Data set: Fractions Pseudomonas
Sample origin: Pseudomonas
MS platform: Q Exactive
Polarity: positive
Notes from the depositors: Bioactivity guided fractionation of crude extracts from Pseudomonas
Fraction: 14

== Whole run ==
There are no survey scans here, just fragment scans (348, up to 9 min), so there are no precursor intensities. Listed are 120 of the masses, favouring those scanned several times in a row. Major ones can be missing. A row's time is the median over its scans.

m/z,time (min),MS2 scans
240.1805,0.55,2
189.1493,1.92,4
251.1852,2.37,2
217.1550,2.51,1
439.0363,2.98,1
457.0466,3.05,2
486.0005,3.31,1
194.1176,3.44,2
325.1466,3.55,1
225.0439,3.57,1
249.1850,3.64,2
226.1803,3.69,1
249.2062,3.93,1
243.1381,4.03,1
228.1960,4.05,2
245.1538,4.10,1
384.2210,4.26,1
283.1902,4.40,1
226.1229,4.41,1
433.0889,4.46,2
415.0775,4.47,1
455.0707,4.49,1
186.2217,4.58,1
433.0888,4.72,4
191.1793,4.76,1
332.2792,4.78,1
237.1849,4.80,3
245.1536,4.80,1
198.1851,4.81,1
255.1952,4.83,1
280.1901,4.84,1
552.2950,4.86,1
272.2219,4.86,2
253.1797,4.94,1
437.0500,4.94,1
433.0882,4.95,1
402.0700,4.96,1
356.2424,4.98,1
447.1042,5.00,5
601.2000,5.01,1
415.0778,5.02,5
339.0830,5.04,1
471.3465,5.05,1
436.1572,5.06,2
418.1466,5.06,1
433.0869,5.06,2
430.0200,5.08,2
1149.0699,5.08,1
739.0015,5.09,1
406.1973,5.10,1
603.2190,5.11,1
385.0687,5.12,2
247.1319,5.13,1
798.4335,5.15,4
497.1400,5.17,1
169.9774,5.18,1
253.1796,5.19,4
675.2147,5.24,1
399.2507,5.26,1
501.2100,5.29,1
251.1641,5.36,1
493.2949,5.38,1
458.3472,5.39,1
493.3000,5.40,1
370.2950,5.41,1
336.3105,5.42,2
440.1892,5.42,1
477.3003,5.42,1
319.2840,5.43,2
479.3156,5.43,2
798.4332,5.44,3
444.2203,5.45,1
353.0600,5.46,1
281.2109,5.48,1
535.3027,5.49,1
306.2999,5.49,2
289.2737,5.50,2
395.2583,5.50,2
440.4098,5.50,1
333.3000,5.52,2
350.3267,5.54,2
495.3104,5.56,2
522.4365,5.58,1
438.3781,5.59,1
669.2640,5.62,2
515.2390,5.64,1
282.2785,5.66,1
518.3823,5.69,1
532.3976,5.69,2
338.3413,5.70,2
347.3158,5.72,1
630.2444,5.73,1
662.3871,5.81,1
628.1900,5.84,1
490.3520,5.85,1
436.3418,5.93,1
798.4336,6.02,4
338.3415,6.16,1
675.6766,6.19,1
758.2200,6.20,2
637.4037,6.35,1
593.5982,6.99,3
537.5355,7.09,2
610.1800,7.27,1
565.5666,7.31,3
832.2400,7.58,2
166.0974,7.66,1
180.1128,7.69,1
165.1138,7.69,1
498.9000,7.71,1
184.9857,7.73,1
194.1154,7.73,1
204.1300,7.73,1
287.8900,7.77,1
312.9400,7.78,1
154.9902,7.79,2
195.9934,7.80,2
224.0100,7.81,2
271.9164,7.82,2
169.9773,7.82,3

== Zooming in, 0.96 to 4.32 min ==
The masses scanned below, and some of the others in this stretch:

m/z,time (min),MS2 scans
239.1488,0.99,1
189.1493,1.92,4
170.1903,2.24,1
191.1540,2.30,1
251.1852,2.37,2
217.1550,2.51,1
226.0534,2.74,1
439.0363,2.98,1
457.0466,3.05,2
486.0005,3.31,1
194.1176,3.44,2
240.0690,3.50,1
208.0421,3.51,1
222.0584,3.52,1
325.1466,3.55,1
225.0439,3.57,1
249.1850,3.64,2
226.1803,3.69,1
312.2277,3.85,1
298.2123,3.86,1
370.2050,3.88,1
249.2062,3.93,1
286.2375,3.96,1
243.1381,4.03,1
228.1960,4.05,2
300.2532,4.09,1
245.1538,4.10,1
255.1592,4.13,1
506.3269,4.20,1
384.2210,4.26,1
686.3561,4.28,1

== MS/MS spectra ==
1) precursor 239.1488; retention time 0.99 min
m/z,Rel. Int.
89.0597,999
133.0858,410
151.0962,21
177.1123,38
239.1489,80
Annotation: [M+H]+ of C10H22O6, probably pentaethylene glycol, OCCOCCOCCOCCOCCO. Likely class: Organooxygen compounds.
Assigned peaks: 89.0597 = C4H9O2+ (piece *CCOCCO); 133.0858 = C6H13O3+ (piece *CCOCCOCCO); 239.1489 = precursor
Ranked candidates for C10H22O6 [M+H]+: pentaethylene glycol, OCCOCCOCCOCCOCCO, p=0.90; none of these, p=0.10

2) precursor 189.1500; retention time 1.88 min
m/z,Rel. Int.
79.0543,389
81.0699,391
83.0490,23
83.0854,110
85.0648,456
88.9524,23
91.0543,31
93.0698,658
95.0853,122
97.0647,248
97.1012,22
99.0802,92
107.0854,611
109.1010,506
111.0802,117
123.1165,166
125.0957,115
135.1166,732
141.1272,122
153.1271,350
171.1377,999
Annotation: Fragments with one fitting formula: 135.1166 C10H15+, 123.1165 C9H15+, 85.0648 C5H9O+, 83.0854 C6H11+.

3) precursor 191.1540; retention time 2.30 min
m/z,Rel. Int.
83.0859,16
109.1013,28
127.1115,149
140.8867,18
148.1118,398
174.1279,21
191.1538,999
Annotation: C12H19N2+; most likely C12H18N2 as [M+H]+. No structure assigned.
Assigned peaks: 83.0859 = C6H11+; 109.1013 = C8H13+ loss of C4H6N2; 148.1118 = C10H14N+ loss of C2H5N; 174.1279 = C12H16N+ loss of NH3; 191.1538 = precursor
Ranked candidates for C12H18N2 [M+H]+: 1-(2,3-dimethylphenyl)piperazine, Cc1cccc(N2CCNCC2)c1C, p=0.20; 1-(3,4-dimethylphenyl)piperazine, Cc1ccc(N2CCNCC2)cc1C, p=0.09; 1-(3,5-dimethylphenyl)piperazine, Cc1cc(C)cc(N2CCNCC2)c1, p=0.08; none of these, p=0.63

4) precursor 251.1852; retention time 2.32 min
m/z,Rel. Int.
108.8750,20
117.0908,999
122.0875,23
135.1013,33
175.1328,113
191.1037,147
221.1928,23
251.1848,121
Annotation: C12H27O5+; most likely C12H26O5 as [M+H]+. No structure assigned. Likely class: Organooxygen compounds.
Assigned peaks: 117.0908 = C6H13O2+; 175.1328 = C9H19O3+ loss of C3H8O2; 251.1848 = precursor
Ranked candidates for C12H26O5 [M+H]+: CC(O)COCC(C)OC(C)COCC(C)O, p=0.29; Tetrapropylene glycol, CC(O)COC(C)COC(C)COC(C)CO, p=0.18; CC(O)COC(C)COCC(C)OCC(C)O, p=0.17; 1-[2-[2-(2-hydroxypropoxy)propoxy]propoxy]propan-2-ol, CC(O)COCC(C)OCC(C)OCC(C)O, p=0.09; 3-[3-[3-(3-hydroxypropoxy)propoxy]propoxy]propan-1-ol, OCCCOCCCOCCCOCCCO, p=0.09; none of these, p=0.18

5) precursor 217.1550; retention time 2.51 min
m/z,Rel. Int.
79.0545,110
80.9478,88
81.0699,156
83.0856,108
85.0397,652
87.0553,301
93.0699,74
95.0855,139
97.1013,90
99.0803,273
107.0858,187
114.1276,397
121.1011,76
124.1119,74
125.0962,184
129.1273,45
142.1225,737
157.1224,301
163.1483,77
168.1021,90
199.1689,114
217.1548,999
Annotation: Tentative composition C10H21N2O3+.
Assigned peaks: 79.0545 = C6H7+; 81.0699 = C6H9+; 83.0856 = C6H11+; 85.0397 = C3H5N2O+; 87.0553 = C3H7N2O+; 93.0699 = C7H9+; 95.0855 = C7H11+; 97.1013 = C7H13+; 99.0803 = C6H11O+; 107.0858 = C8H11+; 114.1276 = C7H16N+; 121.1011 = C9H13+; 124.1119 = C8H14N+ loss of C2H7NO3; 125.0962 = C8H13O+ loss of C2H8N2O2; 129.1273 = C8H17O+ loss of C2H4N2O2; 142.1225 = C8H16NO+ loss of C2H5NO2; 157.1224 = C9H17O2+ loss of CH4N2O; 168.1021 = C9H14NO2+; 217.1548 = precursor

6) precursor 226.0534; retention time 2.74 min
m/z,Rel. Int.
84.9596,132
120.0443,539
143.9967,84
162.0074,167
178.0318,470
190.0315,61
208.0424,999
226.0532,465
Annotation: C10H12NO3S+; most likely C10H11NO3S as [M+H]+. No structure assigned.
Assigned peaks: 120.0443 = C7H6NO+; 178.0318 = C9H8NOS+ loss of CH4O2; 190.0315 = C10H8NOS+ loss of 2 H2O; 208.0424 = C10H10NO2S+ loss of H2O; 226.0532 = precursor
Ranked candidates for C10H11NO3S [M+H]+: OCC1N=C(c2ccccc2O)SC1O (in silico), p=0.05; Oc1ccccc1C1=NC(C(O)O)CS1 (in silico), p=0.04; OCC1(O)CSC(c2ccccc2O)=N1 (in silico), p=0.03; none of these, p=0.88

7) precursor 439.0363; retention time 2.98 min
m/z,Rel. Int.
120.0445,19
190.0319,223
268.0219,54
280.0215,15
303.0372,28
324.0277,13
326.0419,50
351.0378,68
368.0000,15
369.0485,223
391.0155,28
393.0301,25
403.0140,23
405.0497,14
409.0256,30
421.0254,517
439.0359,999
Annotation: Precursor loses H2O to 421.0254. Candidate ion formulas, none certain: C18H16ClN2O7S+ 0.10.

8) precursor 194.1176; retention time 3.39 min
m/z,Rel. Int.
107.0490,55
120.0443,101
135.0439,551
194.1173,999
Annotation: C11H16NO2+; most likely C11H15NO2 as [M+H]+. No structure assigned.
Assigned peaks: 107.0490 = C7H7O+ loss of C4H9NO; 120.0443 = C7H6NO+ loss of C4H10O; 135.0439 = C8H7O2+ loss of C3H9N; 194.1173 = precursor
Ranked candidates for C11H15NO2 [M+H]+: 1,3-Benzodioxolylbutanamine, CCC(N)Cc1ccc2c(c1)OCO2, p=0.07; CNC(C)Cc1cccc(C(=O)O)c1 (in silico), p=0.05; none of these, p=0.88

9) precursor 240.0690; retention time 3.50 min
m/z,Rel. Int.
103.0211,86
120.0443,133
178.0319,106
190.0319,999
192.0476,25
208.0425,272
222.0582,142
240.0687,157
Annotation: C11H14NO3S+; most likely C11H13NO3S as [M+H]+. No structure assigned.
Assigned peaks: 103.0211 = C4H7OS+; 120.0443 = C7H6NO+; 178.0319 = C9H8NOS+ loss of C2H6O2; 190.0319 = C10H8NOS+; 208.0425 = C10H10NO2S+ loss of CH4O; 222.0582 = C11H12NO2S+ loss of H2O; 240.0687 = precursor
Ranked candidates for C11H13NO3S [M+H]+: COC(O)C1CSC(c2ccccc2O)=N1 (in silico), p=0.09; COCC1(O)CSC(c2ccccc2O)=N1 (in silico), p=0.04; COC1(CO)CSC(c2ccccc2O)=N1 (in silico), p=0.03; COC1SC(c2ccccc2O)=NC1CO (in silico), p=0.03; none of these, p=0.81

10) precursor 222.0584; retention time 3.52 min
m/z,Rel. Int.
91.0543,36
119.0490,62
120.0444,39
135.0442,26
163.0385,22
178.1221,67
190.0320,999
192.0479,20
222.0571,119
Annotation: Comes out with scan 9, and together they fit one molecule, C11H13NO3S, as [M+H]+ there and [M+H-H2O]+ here. So this ion is probably C11H12NO2S+.
Assigned peaks: 119.0490 = C8H7O+; 190.0320 = C10H8NOS+ loss of CH4O; 222.0571 = precursor
Ranked candidates for C11H11NO2S [M+H]+: 2-[4-(methoxymethyl)-1,3-thiazol-2-yl]phenol, COCc1csc(-c2ccccc2O)n1, p=0.07; 4-[4-(methoxymethyl)-1,3-thiazol-2-yl]phenol, COCc1csc(-c2ccc(O)cc2)n1, p=0.06; none of these, p=0.87

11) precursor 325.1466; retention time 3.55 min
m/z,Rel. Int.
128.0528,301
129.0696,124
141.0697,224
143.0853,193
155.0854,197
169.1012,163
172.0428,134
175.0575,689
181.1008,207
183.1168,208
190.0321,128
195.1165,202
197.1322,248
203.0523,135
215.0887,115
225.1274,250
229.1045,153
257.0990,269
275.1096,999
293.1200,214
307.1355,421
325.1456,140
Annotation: Tentative composition C17H25O4S+.
Assigned peaks: 129.0696 = C10H9+; 141.0697 = C11H9+; 143.0853 = C11H11+; 155.0854 = C12H11+; 169.1012 = C13H13+; 175.0575 = C11H11S+; 181.1008 = C14H13+; 183.1168 = C14H15+; 195.1165 = C15H15+; 197.1322 = C15H17+; 215.0887 = C14H15S+; 225.1274 = C16H17O+; 229.1045 = C15H17S+; 257.0990 = C16H17OS+; 275.1096 = C16H19O2S+; 293.1200 = C16H21O3S+ loss of CH4O; 307.1355 = C17H23O3S+ loss of H2O; 325.1456 = precursor

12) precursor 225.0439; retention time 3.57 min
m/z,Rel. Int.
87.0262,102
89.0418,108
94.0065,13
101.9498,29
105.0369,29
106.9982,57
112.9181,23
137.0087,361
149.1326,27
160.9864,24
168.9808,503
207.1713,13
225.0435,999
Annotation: Tentative composition C8H17OS3+.
Assigned peaks: 87.0262 = C4H7S+; 89.0418 = C4H9S+; 105.0369 = C4H9OS+; 106.9982 = C3H7S2+; 137.0087 = C4H9OS2+ loss of C4H8S; 168.9808 = C4H9OS3+ loss of C4H8; 225.0435 = precursor
Ranked candidates for C8H16OS3 [M+H]+: CC1(C)CS(=O)CC(C)(C)SS1 (in silico), p=0.08; Foetisulfide A, CCC(C)SSCC=C[S+](C)[O-], p=0.05; CC1(C)CS(=O)C(C)(C)CSS1 (in silico), p=0.04; CC1(C)CSSCC(C)(C)S1=O (in silico), p=0.03; none of these, p=0.80

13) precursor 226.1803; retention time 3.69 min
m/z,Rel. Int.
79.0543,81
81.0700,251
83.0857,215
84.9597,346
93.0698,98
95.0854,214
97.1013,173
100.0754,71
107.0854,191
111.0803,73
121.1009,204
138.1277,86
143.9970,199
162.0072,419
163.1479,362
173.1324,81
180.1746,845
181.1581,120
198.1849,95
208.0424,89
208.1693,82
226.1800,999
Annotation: Tentative composition C13H24NO2+.
Assigned peaks: 79.0543 = C6H7+; 81.0700 = C6H9+; 83.0857 = C6H11+; 93.0698 = C7H9+; 95.0854 = C7H11+; 97.1013 = C7H13+; 100.0754 = C5H10NO+; 107.0854 = C8H11+; 111.0803 = C7H11O+; 121.1009 = C9H13+; 138.1277 = C9H16N+ loss of C4H8O2; 163.1479 = C12H19+ loss of CH5NO2; 173.1324 = C13H17+ loss of 2 H2O + NH3; 180.1746 = C12H22N+ loss of CH2O2; 181.1581 = C12H21O+ loss of CH3NO; 198.1849 = C12H24NO+ loss of CO; 208.1693 = C13H22NO+ loss of H2O; 226.1800 = precursor

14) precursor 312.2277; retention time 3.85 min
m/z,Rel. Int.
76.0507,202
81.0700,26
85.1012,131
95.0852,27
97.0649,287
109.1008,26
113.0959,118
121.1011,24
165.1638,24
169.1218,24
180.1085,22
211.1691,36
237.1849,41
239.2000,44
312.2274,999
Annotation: Tentative composition C16H30N3O3+. This ion alone may not settle the call.
Assigned peaks: 81.0700 = C6H9+; 85.1012 = C6H13+; 95.0852 = C7H11+; 97.0649 = C6H9O+; 109.1008 = C8H13+; 113.0959 = C7H13O+; 121.1011 = C9H13+; 165.1638 = C12H21+; 169.1218 = C10H17O2+; 211.1691 = C13H23O2+; 237.1849 = C15H25O2+ loss of CH5N3O; 239.2000 = C15H27O2+ loss of CH3N3O; 312.2274 = precursor

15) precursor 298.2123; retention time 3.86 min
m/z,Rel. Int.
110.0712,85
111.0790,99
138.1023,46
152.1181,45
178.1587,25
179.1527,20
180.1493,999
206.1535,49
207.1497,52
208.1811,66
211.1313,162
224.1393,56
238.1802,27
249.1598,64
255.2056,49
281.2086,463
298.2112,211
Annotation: Tentative composition C15H28N3O3+.
Assigned peaks: 110.0712 = C5H8N3+; 138.1023 = C7H12N3+; 152.1181 = C8H14N3+; 180.1493 = C10H18N3+; 206.1535 = C13H20NO+ loss of C2H8N2O2; 207.1497 = C12H19N2O+ loss of C3H9NO2; 208.1811 = C12H22N3+ loss of C3H6O3; 211.1313 = C10H17N3O2+•; 224.1393 = C11H18N3O2+ loss of C4H10O; 249.1598 = C14H21N2O2+; 255.2056 = C14H27N2O2+ loss of HNCO; 281.2086 = C15H27N3O2+•; 298.2112 = precursor

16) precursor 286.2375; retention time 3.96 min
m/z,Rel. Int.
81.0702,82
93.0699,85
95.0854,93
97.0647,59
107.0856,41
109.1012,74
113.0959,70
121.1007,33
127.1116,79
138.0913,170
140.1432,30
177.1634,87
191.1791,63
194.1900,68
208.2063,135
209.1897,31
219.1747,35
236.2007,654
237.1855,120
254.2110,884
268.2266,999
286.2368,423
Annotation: C16H32NO3+; most likely C16H31NO3 as [M+H]+. No structure assigned.
Assigned peaks: 81.0702 = C6H9+; 93.0699 = C7H9+; 95.0854 = C7H11+; 97.0647 = C6H9O+; 107.0856 = C8H11+; 109.1012 = C8H13+; 113.0959 = C7H13O+; 127.1116 = C8H15O+; 138.0913 = C8H12NO+; 177.1634 = C13H21+; 191.1791 = C14H23+; 194.1900 = C13H24N+ loss of C3H8O3; 208.2063 = C14H26N+ loss of C2H6O3; 236.2007 = C15H26NO+; 237.1855 = C15H25O2+; 254.2110 = C15H28NO2+ loss of CH4O; 268.2266 = C16H30NO2+ loss of H2O; 286.2368 = precursor

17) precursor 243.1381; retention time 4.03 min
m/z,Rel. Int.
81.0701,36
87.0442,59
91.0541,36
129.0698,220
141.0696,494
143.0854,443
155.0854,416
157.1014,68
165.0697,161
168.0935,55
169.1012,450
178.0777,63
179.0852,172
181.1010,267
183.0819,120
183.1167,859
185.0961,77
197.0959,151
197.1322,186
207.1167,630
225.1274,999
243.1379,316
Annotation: Ion formula C16H19O2+; adduct and structure open.
Assigned peaks: 87.0442 = C4H7O2+; 129.0698 = C10H9+; 141.0696 = C11H9+; 143.0854 = C11H11+; 155.0854 = C12H11+ loss of C4H8O2; 157.1014 = C12H13+ loss of C4H6O2; 165.0697 = C13H9+; 169.1012 = C13H13+ loss of C3H6O2; 179.0852 = C14H11+; 181.1010 = C14H13+ loss of C2H6O2; 183.1167 = C14H15+ loss of C2H4O2; 185.0961 = C13H13O+ loss of C3H6O; 197.0959 = C14H13O+ loss of C2H6O; 197.1322 = C15H17+ loss of CH2O2; 207.1167 = C16H15+ loss of 2 H2O; 225.1274 = C16H17O+ loss of H2O; 243.1379 = precursor

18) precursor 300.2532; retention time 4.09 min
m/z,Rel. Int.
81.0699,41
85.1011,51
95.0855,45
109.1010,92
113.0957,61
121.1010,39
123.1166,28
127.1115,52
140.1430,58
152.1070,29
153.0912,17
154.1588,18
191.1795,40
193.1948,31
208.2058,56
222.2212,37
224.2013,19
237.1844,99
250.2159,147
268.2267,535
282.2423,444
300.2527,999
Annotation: C17H34NO3+; most likely C17H33NO3 as [M+H]+. No structure assigned.
Assigned peaks: 81.0699 = C6H9+; 85.1011 = C6H13+; 95.0855 = C7H11+; 109.1010 = C8H13+; 113.0957 = C7H13O+; 121.1010 = C9H13+; 123.1166 = C9H15+; 127.1115 = C8H15O+; 140.1430 = C9H18N+; 152.1070 = C9H14NO+; 191.1795 = C14H23+; 193.1948 = C14H25+; 208.2058 = C14H26N+ loss of C3H8O3; 222.2212 = C15H28N+ loss of C2H6O3; 237.1844 = C15H25O2+; 250.2159 = C16H28NO+; 268.2267 = C16H30NO2+ loss of CH4O; 282.2423 = C17H32NO2+ loss of H2O; 300.2527 = precursor

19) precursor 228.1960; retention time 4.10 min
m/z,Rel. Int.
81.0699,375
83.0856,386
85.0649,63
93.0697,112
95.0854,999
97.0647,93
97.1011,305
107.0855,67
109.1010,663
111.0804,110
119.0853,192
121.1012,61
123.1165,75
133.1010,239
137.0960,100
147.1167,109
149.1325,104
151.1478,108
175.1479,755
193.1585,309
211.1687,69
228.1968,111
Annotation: Ion formula C13H26NO2+; adduct and structure open. Likely class: Fatty Acyls.
Assigned peaks: 81.0699 = C6H9+; 83.0856 = C6H11+; 85.0649 = C5H9O+; 93.0697 = C7H9+; 95.0854 = C7H11+; 97.0647 = C6H9O+; 97.1011 = C7H13+; 107.0855 = C8H11+; 109.1010 = C8H13+; 111.0804 = C7H11O+; 119.0853 = C9H11+; 121.1012 = C9H13+; 123.1165 = C9H15+; 133.1010 = C10H13+; 147.1167 = C11H15+; 149.1325 = C11H17+; 151.1478 = C11H19+ loss of C2H7NO2; 175.1479 = C13H19+ loss of 2 H2O + NH3; 193.1585 = C13H21O+ loss of H2O + NH3; 211.1687 = C13H23O2+ loss of NH3; 228.1968 = precursor

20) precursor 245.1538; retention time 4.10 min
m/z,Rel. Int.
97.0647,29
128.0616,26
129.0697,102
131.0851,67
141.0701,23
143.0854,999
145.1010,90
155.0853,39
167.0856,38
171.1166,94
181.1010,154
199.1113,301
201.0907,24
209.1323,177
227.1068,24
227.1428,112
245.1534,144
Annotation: Ion formula C16H21O2+; adduct and structure open.
Assigned peaks: 129.0697 = C10H9+; 131.0851 = C10H11+; 143.0854 = C11H11+; 145.1010 = C11H13+; 171.1166 = C13H15+ loss of C3H6O2; 181.1010 = C14H13+; 199.1113 = C14H15O+ loss of C2H6O; 209.1323 = C16H17+ loss of 2 H2O; 227.1428 = C16H19O+ loss of H2O; 245.1534 = precursor

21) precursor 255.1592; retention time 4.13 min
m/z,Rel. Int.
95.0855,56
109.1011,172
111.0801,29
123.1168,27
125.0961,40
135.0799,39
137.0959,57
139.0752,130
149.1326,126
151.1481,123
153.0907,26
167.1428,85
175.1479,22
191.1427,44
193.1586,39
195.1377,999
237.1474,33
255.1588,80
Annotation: Ion formula C14H23O4+; adduct and structure open.
Assigned peaks: 95.0855 = C7H11+; 109.1011 = C8H13+; 125.0961 = C8H13O+; 137.0959 = C9H13O+; 139.0752 = C8H11O2+; 149.1326 = C11H17+; 151.1481 = C11H19+; 167.1428 = C11H19O+ loss of C3H4O3; 191.1427 = C13H19O+ loss of CH2O2 + H2O; 195.1377 = C12H19O2+ loss of C2H4O2; 255.1588 = precursor

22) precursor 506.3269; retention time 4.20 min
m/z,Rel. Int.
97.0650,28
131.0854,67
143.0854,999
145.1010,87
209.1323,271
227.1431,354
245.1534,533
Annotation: Ion formula C32H44NO4+; adduct and structure open.
Assigned peaks: 131.0854 = C10H11+; 143.0854 = C11H11+; 145.1010 = C11H13+; 209.1323 = C16H17+; 227.1431 = C16H19O+; 245.1534 = C16H21O2+

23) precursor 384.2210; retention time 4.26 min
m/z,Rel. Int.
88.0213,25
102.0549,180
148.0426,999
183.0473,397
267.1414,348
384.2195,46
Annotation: Candidate ion formulas, none certain: C20H34NO4S+ 0.68. If C20H34NO4S+: assigned ions: 267.1414 C15H23O2S+, 183.0473 C9H11O2S+, 148.0426 C5H10NO2S+, 102.0549 C4H8NO2+.

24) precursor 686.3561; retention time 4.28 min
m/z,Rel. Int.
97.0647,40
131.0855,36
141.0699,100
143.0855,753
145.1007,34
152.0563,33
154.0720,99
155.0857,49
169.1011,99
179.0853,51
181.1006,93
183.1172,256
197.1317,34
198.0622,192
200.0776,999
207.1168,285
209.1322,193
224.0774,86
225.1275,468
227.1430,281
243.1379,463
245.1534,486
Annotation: Tentative composition C38H48N5O7+.
Assigned peaks: 141.0699 = C11H9+; 143.0855 = C11H11+; 154.0720 = C5H8N5O+; 155.0857 = C12H11+; 169.1011 = C13H13+; 179.0853 = C14H11+; 181.1006 = C14H13+; 183.1172 = C14H15+; 198.0622 = C6H8N5O3+; 200.0776 = C6H10N5O3+; 207.1168 = C16H15+; 209.1322 = C16H17+; 225.1275 = C16H17O+; 227.1430 = C16H19O+; 243.1379 = C16H19O2+; 245.1534 = C16H21O2+

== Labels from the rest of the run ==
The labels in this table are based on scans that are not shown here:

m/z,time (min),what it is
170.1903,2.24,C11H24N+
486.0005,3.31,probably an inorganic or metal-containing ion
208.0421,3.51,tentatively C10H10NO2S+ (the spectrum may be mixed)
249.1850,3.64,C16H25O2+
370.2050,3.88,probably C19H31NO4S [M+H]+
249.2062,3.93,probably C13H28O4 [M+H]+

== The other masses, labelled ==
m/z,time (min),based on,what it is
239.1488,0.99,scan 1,"likely pentaethylene glycol, C10H22O6 [M+H]+, usually a lab contaminant"
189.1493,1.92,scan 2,unassigned
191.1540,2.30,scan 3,probably C12H18N2 [M+H]+
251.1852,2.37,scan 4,probably C12H26O5 [M+H]+
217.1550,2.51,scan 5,tentatively C10H21N2O3+
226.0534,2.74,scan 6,probably C10H11NO3S [M+H]+
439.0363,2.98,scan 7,unassigned
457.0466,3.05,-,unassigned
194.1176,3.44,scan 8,probably C11H15NO2 [M+H]+
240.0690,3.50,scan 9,probably C11H13NO3S [M+H]+
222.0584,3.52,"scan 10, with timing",probably [M+H-H2O]+ of the molecule that gives 240.0690 (C11H13NO3S)
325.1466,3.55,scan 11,tentatively C17H25O4S+
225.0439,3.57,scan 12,tentatively C8H17OS3+
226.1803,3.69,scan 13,tentatively C13H24NO2+
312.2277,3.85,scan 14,tentatively C16H30N3O3+
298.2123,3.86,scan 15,tentatively C15H28N3O3+
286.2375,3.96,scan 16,probably C16H31NO3 [M+H]+
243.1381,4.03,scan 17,C16H19O2+
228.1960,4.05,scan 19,C13H26NO2+
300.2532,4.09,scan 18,probably C17H33NO3 [M+H]+
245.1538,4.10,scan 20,C16H21O2+
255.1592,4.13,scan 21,C14H23O4+
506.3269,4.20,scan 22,C32H44NO4+
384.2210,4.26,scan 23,unassigned
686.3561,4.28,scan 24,tentatively C38H48N5O7+

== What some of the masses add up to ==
- At 3.50 min, 2 masses probably come from one molecule, C11H13NO3S: 240.0690 [M+H]+ and 222.0584 [M+H-H2O]+.